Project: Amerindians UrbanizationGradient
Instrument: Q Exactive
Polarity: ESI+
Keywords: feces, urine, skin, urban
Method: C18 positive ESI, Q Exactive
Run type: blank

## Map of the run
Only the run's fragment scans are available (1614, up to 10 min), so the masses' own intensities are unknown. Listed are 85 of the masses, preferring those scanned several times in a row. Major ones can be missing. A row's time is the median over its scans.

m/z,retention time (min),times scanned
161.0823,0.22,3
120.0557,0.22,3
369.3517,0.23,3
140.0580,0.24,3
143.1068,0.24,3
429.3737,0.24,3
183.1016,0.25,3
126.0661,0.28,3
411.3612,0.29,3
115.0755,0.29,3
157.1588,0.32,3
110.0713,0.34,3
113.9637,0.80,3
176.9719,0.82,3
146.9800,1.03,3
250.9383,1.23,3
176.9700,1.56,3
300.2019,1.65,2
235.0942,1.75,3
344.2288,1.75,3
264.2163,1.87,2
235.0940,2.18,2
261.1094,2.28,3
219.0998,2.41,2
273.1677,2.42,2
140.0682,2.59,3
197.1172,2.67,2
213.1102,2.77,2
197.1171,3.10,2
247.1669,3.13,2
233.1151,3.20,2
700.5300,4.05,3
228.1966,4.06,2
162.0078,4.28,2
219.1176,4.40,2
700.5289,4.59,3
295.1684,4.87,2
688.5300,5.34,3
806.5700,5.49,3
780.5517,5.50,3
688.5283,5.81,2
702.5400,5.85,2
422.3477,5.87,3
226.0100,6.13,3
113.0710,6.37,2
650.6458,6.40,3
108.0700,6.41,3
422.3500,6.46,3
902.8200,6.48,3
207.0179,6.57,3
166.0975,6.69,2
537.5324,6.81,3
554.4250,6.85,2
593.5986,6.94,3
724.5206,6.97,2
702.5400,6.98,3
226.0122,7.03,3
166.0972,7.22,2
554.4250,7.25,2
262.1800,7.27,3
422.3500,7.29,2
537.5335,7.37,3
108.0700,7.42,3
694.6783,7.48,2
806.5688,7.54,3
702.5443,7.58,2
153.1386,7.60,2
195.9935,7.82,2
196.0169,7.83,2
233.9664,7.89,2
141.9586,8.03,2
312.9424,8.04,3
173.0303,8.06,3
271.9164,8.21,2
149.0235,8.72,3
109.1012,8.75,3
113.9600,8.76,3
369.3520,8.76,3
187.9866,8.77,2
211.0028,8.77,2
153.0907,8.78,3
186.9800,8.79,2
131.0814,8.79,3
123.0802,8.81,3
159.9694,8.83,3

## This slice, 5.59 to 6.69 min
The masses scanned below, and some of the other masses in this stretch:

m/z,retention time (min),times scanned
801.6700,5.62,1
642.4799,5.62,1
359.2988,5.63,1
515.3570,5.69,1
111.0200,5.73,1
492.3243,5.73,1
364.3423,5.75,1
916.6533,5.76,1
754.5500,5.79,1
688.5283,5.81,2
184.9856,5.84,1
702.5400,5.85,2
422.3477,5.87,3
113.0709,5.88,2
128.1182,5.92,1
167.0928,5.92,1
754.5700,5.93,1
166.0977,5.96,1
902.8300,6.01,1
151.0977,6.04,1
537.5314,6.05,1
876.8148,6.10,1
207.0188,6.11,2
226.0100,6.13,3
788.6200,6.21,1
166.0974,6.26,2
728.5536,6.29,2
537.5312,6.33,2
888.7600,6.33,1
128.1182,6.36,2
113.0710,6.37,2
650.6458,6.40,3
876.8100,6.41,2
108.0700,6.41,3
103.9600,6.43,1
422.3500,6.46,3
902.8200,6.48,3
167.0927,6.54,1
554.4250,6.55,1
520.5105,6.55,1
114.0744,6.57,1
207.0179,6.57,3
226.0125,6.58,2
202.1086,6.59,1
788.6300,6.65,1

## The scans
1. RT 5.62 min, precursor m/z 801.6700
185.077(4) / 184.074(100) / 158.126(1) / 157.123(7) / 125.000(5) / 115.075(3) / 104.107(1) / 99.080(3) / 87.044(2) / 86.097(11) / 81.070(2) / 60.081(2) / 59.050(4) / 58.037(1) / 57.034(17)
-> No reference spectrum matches. Formula: undetermined. By mass alone: 157.123 C9H17O2+, 86.097 C5H12N+, 57.034 C3H5O+.

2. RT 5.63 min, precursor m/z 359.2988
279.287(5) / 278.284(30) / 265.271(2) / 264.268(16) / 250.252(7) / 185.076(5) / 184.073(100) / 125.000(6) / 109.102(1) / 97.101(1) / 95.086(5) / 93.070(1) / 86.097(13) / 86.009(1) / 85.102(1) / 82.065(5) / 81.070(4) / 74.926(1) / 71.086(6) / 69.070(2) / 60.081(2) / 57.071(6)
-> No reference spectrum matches. Formula: undetermined. By mass alone: 95.086 C7H11+, 86.097 C5H12N+, 82.065 C5H8N+, 71.086 C5H11+, 57.071 C4H9+.

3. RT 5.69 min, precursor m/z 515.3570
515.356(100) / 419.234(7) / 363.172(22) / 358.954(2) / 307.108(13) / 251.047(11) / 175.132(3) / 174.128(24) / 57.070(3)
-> Composition C26H52NaO8+; not identified further. Another ion of the same compound would help confirm this.

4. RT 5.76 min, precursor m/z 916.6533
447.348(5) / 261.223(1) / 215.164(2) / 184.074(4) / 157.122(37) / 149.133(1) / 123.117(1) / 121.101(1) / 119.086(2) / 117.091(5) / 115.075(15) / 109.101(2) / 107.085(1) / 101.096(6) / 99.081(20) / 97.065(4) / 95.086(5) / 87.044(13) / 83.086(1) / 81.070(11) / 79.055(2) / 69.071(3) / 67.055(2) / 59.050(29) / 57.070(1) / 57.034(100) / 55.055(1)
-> [M+NH4]+ of C46H90O16; a weak lead is CCCCCCCCC=CCCCCCCCC(=O)OCCOCCOCCOCCOCCOCCOCCOCCOCCOCCOCCOCCOCCOCCO or something close to it. A better scan would help confirm this. (p = 0.64).
Peak assignments: 447.348: C28H47O4+ | 157.122: C9H17O2+ | 117.091: C6H13O2+ | 115.075: C6H11O2+ | 101.096: C6H13O+ | 99.081: C6H11O+ | 95.086: C7H11+ | 87.044: C4H7O2+ | 81.070: C6H9+ | 59.050: C3H7O+ | 57.034: C3H5O+

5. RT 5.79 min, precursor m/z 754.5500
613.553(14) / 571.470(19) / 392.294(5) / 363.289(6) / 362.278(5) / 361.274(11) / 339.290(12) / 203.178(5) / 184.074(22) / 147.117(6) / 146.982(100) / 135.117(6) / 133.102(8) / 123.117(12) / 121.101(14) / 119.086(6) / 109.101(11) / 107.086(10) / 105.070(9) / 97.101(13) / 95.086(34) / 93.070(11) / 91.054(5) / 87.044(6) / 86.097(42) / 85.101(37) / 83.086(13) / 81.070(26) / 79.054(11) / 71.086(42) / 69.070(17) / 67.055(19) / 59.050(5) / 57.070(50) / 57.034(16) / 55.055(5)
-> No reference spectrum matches. Formula: undetermined. By mass alone: 147.117 C11H15+, 135.117 C10H15+, 133.102 C10H13+, 123.117 C9H15+, 121.101 C9H13+, 119.086 C9H11+, 109.101 C8H13+, 107.086 C8H11+, 105.070 C8H9+, 97.101 C7H13+, 95.086 C7H11+, 93.070 C7H9+, 91.054 C7H7+, 87.044 C4H7O2+, 86.097 C5H12N+, 85.101 C6H13+, 83.086 C6H11+, 81.070 C6H9+, 79.054 C6H7+, 71.086 C5H11+, 69.070 C5H9+, 67.055 C5H7+, 57.070 C4H9+, 57.034 C3H5O+, 55.055 C4H7+.

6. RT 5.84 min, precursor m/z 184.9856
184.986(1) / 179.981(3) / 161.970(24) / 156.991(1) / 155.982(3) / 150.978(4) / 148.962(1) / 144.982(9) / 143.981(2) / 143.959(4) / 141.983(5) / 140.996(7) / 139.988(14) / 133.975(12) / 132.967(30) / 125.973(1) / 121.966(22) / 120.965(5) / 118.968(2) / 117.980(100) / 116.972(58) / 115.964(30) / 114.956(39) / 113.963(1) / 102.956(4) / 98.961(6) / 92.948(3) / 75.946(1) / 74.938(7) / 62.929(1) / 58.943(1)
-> Reads as inorganic or metal-containing ion. (p = 0.80)

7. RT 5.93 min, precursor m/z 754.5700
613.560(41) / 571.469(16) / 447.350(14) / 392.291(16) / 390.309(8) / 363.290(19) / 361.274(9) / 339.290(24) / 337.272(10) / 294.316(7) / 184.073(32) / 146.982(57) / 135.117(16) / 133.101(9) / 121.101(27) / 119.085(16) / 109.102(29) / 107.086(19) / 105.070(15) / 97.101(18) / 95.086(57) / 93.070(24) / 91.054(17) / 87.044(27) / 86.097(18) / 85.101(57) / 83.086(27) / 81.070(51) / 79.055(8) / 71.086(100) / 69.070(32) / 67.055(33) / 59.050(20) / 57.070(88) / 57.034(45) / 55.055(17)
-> Ion formula probably C43H81NO7P+. (p = 0.86). Class: Glycerophospholipids.
Peak assignments: 392.291: C20H43NO4P+ | 363.290: C23H39O3+ | 361.274: C23H37O3+ | 339.290: C21H39O3+ | 294.316: C20H40N+ | 184.073: C5H15NO4P+ | 135.117: C10H15+ | 133.101: C10H13+ | 121.101: C9H13+ | 119.085: C9H11+ | 109.102: C8H13+ | 107.086: C8H11+ | 105.070: C8H9+ | 97.101: C7H13+ | 95.086: C7H11+ | 93.070: C7H9+ | 91.054: C7H7+ | 87.044: C4H7O2+ | 86.097: C5H12N+ | 85.101: C6H13+ | 83.086: C6H11+ | 81.070: C6H9+ | 79.055: C6H7+ | 71.086: C5H11+ | 69.070: C5H9+ | 67.055: C5H7+ | 59.050: C3H7O+ | 57.070: C4H9+ | 57.034: C3H5O+ | 55.055: C4H7+

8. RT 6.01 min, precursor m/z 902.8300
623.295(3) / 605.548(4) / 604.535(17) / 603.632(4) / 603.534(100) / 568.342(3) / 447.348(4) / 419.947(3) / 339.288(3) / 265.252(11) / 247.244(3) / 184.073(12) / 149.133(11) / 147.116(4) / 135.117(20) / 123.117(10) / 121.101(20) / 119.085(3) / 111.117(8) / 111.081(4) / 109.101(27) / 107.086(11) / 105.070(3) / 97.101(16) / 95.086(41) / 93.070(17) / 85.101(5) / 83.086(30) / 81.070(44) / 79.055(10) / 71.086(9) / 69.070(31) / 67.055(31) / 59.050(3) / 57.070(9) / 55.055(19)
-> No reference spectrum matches. Formula: undetermined. By mass alone: 149.133 C11H17+, 135.117 C10H15+, 123.117 C9H15+, 121.101 C9H13+, 111.117 C8H15+, 109.101 C8H13+, 107.086 C8H11+, 97.101 C7H13+, 95.086 C7H11+, 93.070 C7H9+, 85.101 C6H13+, 83.086 C6H11+, 81.070 C6H9+, 79.055 C6H7+, 71.086 C5H11+, 69.070 C5H9+, 67.055 C5H7+, 57.070 C4H9+, 55.055 C4H7+.

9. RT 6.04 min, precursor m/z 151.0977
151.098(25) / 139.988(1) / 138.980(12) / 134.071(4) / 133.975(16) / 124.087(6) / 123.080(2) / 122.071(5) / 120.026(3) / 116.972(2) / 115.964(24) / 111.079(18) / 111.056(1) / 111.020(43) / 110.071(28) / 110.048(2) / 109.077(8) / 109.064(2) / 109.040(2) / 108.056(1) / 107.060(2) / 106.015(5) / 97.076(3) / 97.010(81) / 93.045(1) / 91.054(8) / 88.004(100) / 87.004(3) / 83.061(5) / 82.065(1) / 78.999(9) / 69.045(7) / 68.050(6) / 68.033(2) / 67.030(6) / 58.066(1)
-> Composition C7H11N4+; not identified further. A better scan would help confirm this. Some main peaks are unassigned, so the spectrum may be mixed.

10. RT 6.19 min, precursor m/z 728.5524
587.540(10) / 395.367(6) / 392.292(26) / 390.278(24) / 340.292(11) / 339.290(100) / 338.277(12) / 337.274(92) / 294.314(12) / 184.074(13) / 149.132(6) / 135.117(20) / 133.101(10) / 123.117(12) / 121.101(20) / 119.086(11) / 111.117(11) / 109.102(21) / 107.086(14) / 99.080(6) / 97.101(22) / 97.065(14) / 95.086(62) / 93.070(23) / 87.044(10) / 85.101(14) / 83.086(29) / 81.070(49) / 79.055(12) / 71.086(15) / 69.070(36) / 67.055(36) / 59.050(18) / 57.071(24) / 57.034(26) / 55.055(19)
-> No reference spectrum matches. Candidate ion formulas, none certain: C37H78NO12+, score 0.22. By mass alone: 149.132 C11H17+, 135.117 C10H15+, 133.101 C10H13+, 123.117 C9H15+, 121.101 C9H13+, 119.086 C9H11+, 111.117 C8H15+, 109.102 C8H13+, 107.086 C8H11+, 97.101 C7H13+, 97.065 C6H9O+, 95.086 C7H11+, 93.070 C7H9+, 87.044 C4H7O2+, 85.101 C6H13+, 83.086 C6H11+, 81.070 C6H9+, 79.055 C6H7+, 71.086 C5H11+, 69.070 C5H9+, 67.055 C5H7+, 59.050 C3H7O+, 57.071 C4H9+, 57.034 C3H5O+, 55.055 C4H7+.

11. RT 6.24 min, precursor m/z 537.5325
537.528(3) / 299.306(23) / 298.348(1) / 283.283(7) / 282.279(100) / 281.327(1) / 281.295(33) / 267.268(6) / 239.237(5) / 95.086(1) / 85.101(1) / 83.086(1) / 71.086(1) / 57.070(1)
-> Likely N-[2-(hexadecanoylamino)ethyl]hexadecanamide, CCCCCCCCCCCCCCCC(=O)NCCNC(=O)CCCCCCCCCCCCCCC or a close isomer (C34H68N2O2, [M+H]+). (p = 0.72). Class: Fatty Acyls.
Peak assignments: 299.306: C18H39N2O+ | 282.279: C18H36NO+ | 281.295: C18H37N2+ | 267.268: C18H35O+ | 239.237: C16H31O+

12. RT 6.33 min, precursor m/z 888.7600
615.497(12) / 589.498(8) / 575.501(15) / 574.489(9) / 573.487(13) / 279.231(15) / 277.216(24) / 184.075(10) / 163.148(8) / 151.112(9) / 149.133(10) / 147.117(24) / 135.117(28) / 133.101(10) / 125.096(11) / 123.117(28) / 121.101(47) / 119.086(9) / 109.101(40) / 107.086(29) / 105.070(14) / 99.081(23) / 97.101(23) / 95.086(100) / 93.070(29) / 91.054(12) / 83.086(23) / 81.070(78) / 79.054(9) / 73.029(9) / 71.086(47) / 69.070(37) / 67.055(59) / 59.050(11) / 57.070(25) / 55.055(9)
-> Ion C55H102NO7+, likely [M+NH4]+ of C55H98O7; structure open. (p = 0.83). Class: Glycerolipids.
Peak assignments: 615.497: C39H67O5+ | 573.487: C37H65O4+ | 279.231: C18H31O2+ | 277.216: C18H29O2+ | 163.148: C12H19+ | 151.112: C10H15O+ | 149.133: C11H17+ | 147.117: C11H15+ | 135.117: C10H15+ | 133.101: C10H13+ | 125.096: C8H13O+ | 123.117: C9H15+ | 121.101: C9H13+ | 119.086: C9H11+ | 109.101: C8H13+ | 107.086: C8H11+ | 105.070: C8H9+ | 99.081: C6H11O+ | 97.101: C7H13+ | 95.086: C7H11+ | 93.070: C7H9+ | 91.054: C7H7+ | 83.086: C6H11+ | 81.070: C6H9+ | 79.054: C6H7+ | 73.029: C3H5O2+ | 71.086: C5H11+ | 69.070: C5H9+ | 67.055: C5H7+ | 59.050: C3H7O+ | 57.070: C4H9+ | 55.055: C4H7+

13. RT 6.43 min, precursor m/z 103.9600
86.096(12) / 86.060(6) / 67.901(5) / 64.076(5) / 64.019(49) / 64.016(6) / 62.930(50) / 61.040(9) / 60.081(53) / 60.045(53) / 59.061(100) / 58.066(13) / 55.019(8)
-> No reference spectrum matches. Formula: undetermined.

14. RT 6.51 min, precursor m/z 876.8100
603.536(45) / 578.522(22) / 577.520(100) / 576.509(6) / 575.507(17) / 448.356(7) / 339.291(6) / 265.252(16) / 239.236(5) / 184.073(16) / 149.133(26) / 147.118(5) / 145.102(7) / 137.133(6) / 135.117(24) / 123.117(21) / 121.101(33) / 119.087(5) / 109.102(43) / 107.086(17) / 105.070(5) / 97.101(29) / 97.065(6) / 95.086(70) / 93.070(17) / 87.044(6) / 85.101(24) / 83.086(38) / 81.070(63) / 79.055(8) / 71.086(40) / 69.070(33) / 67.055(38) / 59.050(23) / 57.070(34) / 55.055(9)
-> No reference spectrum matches. Formula: undetermined. By mass alone: 149.133 C11H17+, 145.102 C11H13+, 137.133 C10H17+, 135.117 C10H15+, 123.117 C9H15+, 121.101 C9H13+, 109.102 C8H13+, 107.086 C8H11+, 105.070 C8H9+, 97.101 C7H13+, 95.086 C7H11+, 93.070 C7H9+, 87.044 C4H7O2+, 85.101 C6H13+, 83.086 C6H11+, 81.070 C6H9+, 79.055 C6H7+, 71.086 C5H11+, 69.070 C5H9+, 67.055 C5H7+, 59.050 C3H7O+, 57.070 C4H9+, 55.055 C4H7+.

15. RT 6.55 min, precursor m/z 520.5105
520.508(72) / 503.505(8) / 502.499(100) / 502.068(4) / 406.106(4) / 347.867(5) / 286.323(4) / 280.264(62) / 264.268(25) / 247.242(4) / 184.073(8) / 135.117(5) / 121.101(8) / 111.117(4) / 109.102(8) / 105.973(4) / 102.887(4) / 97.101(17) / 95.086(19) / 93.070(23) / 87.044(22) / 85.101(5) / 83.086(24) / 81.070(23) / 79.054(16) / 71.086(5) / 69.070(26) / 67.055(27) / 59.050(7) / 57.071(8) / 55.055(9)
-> Ion C34H66NO2+, likely [M+H-H2O]+ of C34H67NO3; structure open. (p = 0.71).
Peak assignments: 520.508: precursor | 502.499: C34H64NO+ loss of H2O | 280.264: C18H34NO+ | 264.268: C18H34N+ | 247.242: C18H31+ | 135.117: C10H15+ | 121.101: C9H13+ | 111.117: C8H15+ | 109.102: C8H13+ | 97.101: C7H13+ | 95.086: C7H11+ | 93.070: C7H9+ | 87.044: C4H7O2+ | 85.101: C6H13+ | 83.086: C6H11+ | 81.070: C6H9+ | 79.054: C6H7+ | 71.086: C5H11+ | 69.070: C5H9+ | 67.055: C5H7+ | 59.050: C3H7O+ | 57.071: C4H9+ | 55.055: C4H7+

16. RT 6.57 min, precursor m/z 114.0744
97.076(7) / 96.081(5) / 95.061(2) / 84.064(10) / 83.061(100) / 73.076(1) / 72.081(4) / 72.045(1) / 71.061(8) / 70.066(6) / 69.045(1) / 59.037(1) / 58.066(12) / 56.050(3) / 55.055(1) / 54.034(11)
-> Composition C5H9N2O+; not identified further. What was isolated is the M+1 isotope of that ion. (p = 0.98)

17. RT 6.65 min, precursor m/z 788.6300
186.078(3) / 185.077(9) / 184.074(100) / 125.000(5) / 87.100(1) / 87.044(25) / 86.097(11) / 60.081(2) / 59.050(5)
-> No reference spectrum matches. Formula: undetermined. By mass alone: 87.044 C4H7O2+, 86.097 C5H12N+, 59.050 C3H7O+.

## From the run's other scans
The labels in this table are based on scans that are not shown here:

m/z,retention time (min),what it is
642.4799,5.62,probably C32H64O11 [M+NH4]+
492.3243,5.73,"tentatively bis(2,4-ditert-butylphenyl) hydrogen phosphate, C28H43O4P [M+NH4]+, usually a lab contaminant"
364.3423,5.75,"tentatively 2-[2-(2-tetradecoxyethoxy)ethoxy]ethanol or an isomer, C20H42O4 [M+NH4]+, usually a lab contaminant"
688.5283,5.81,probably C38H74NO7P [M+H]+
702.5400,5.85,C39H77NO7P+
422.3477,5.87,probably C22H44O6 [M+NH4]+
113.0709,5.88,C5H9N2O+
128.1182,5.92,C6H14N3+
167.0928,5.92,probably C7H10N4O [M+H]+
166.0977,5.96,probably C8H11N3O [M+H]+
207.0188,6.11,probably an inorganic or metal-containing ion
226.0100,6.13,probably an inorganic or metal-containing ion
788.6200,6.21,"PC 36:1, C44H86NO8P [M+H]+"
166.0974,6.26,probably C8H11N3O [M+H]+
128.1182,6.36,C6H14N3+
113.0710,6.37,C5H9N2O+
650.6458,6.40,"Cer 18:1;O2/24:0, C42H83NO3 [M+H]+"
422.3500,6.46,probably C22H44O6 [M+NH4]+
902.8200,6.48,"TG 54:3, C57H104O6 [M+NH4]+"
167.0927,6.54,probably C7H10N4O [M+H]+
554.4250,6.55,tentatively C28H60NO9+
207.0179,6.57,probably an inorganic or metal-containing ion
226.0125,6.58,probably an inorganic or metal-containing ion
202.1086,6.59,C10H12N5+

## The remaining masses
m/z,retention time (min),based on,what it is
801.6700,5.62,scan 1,not assigned
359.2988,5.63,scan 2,not assigned
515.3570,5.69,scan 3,probably C26H52NaO8+
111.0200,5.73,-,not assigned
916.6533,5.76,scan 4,"tentatively CCCCCCCCC=CCCCCCCCC(=O)OCCOCCOCCOCCOCCOCCOCCOCCOCCOCCOCCOCCOCCOCCO or an isomer, C46H90O16 [M+NH4]+, usually a lab contaminant"
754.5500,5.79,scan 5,not assigned
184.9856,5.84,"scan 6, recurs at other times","probably an inorganic or metal-containing ion (perhaps background, or a peak's tail)"
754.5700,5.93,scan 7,tentatively C43H81NO7P+
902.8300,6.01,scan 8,not assigned
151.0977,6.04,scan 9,probably C7H11N4+ (the spectrum may be mixed)
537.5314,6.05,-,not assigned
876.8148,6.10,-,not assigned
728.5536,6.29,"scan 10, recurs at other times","not assigned (perhaps background, or a peak's tail)"
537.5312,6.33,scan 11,"likely N-[2-(hexadecanoylamino)ethyl]hexadecanamide or an isomer, C34H68N2O2 [M+H]+, usually a lab contaminant"
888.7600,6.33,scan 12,probably C55H98O7 [M+NH4]+
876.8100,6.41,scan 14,not assigned
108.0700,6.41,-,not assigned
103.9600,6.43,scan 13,not assigned
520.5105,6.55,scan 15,probably C34H67NO3 [M+H-H2O]+
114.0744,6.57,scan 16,perhaps an isotope peak of C5H9N2O+
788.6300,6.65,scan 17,not assigned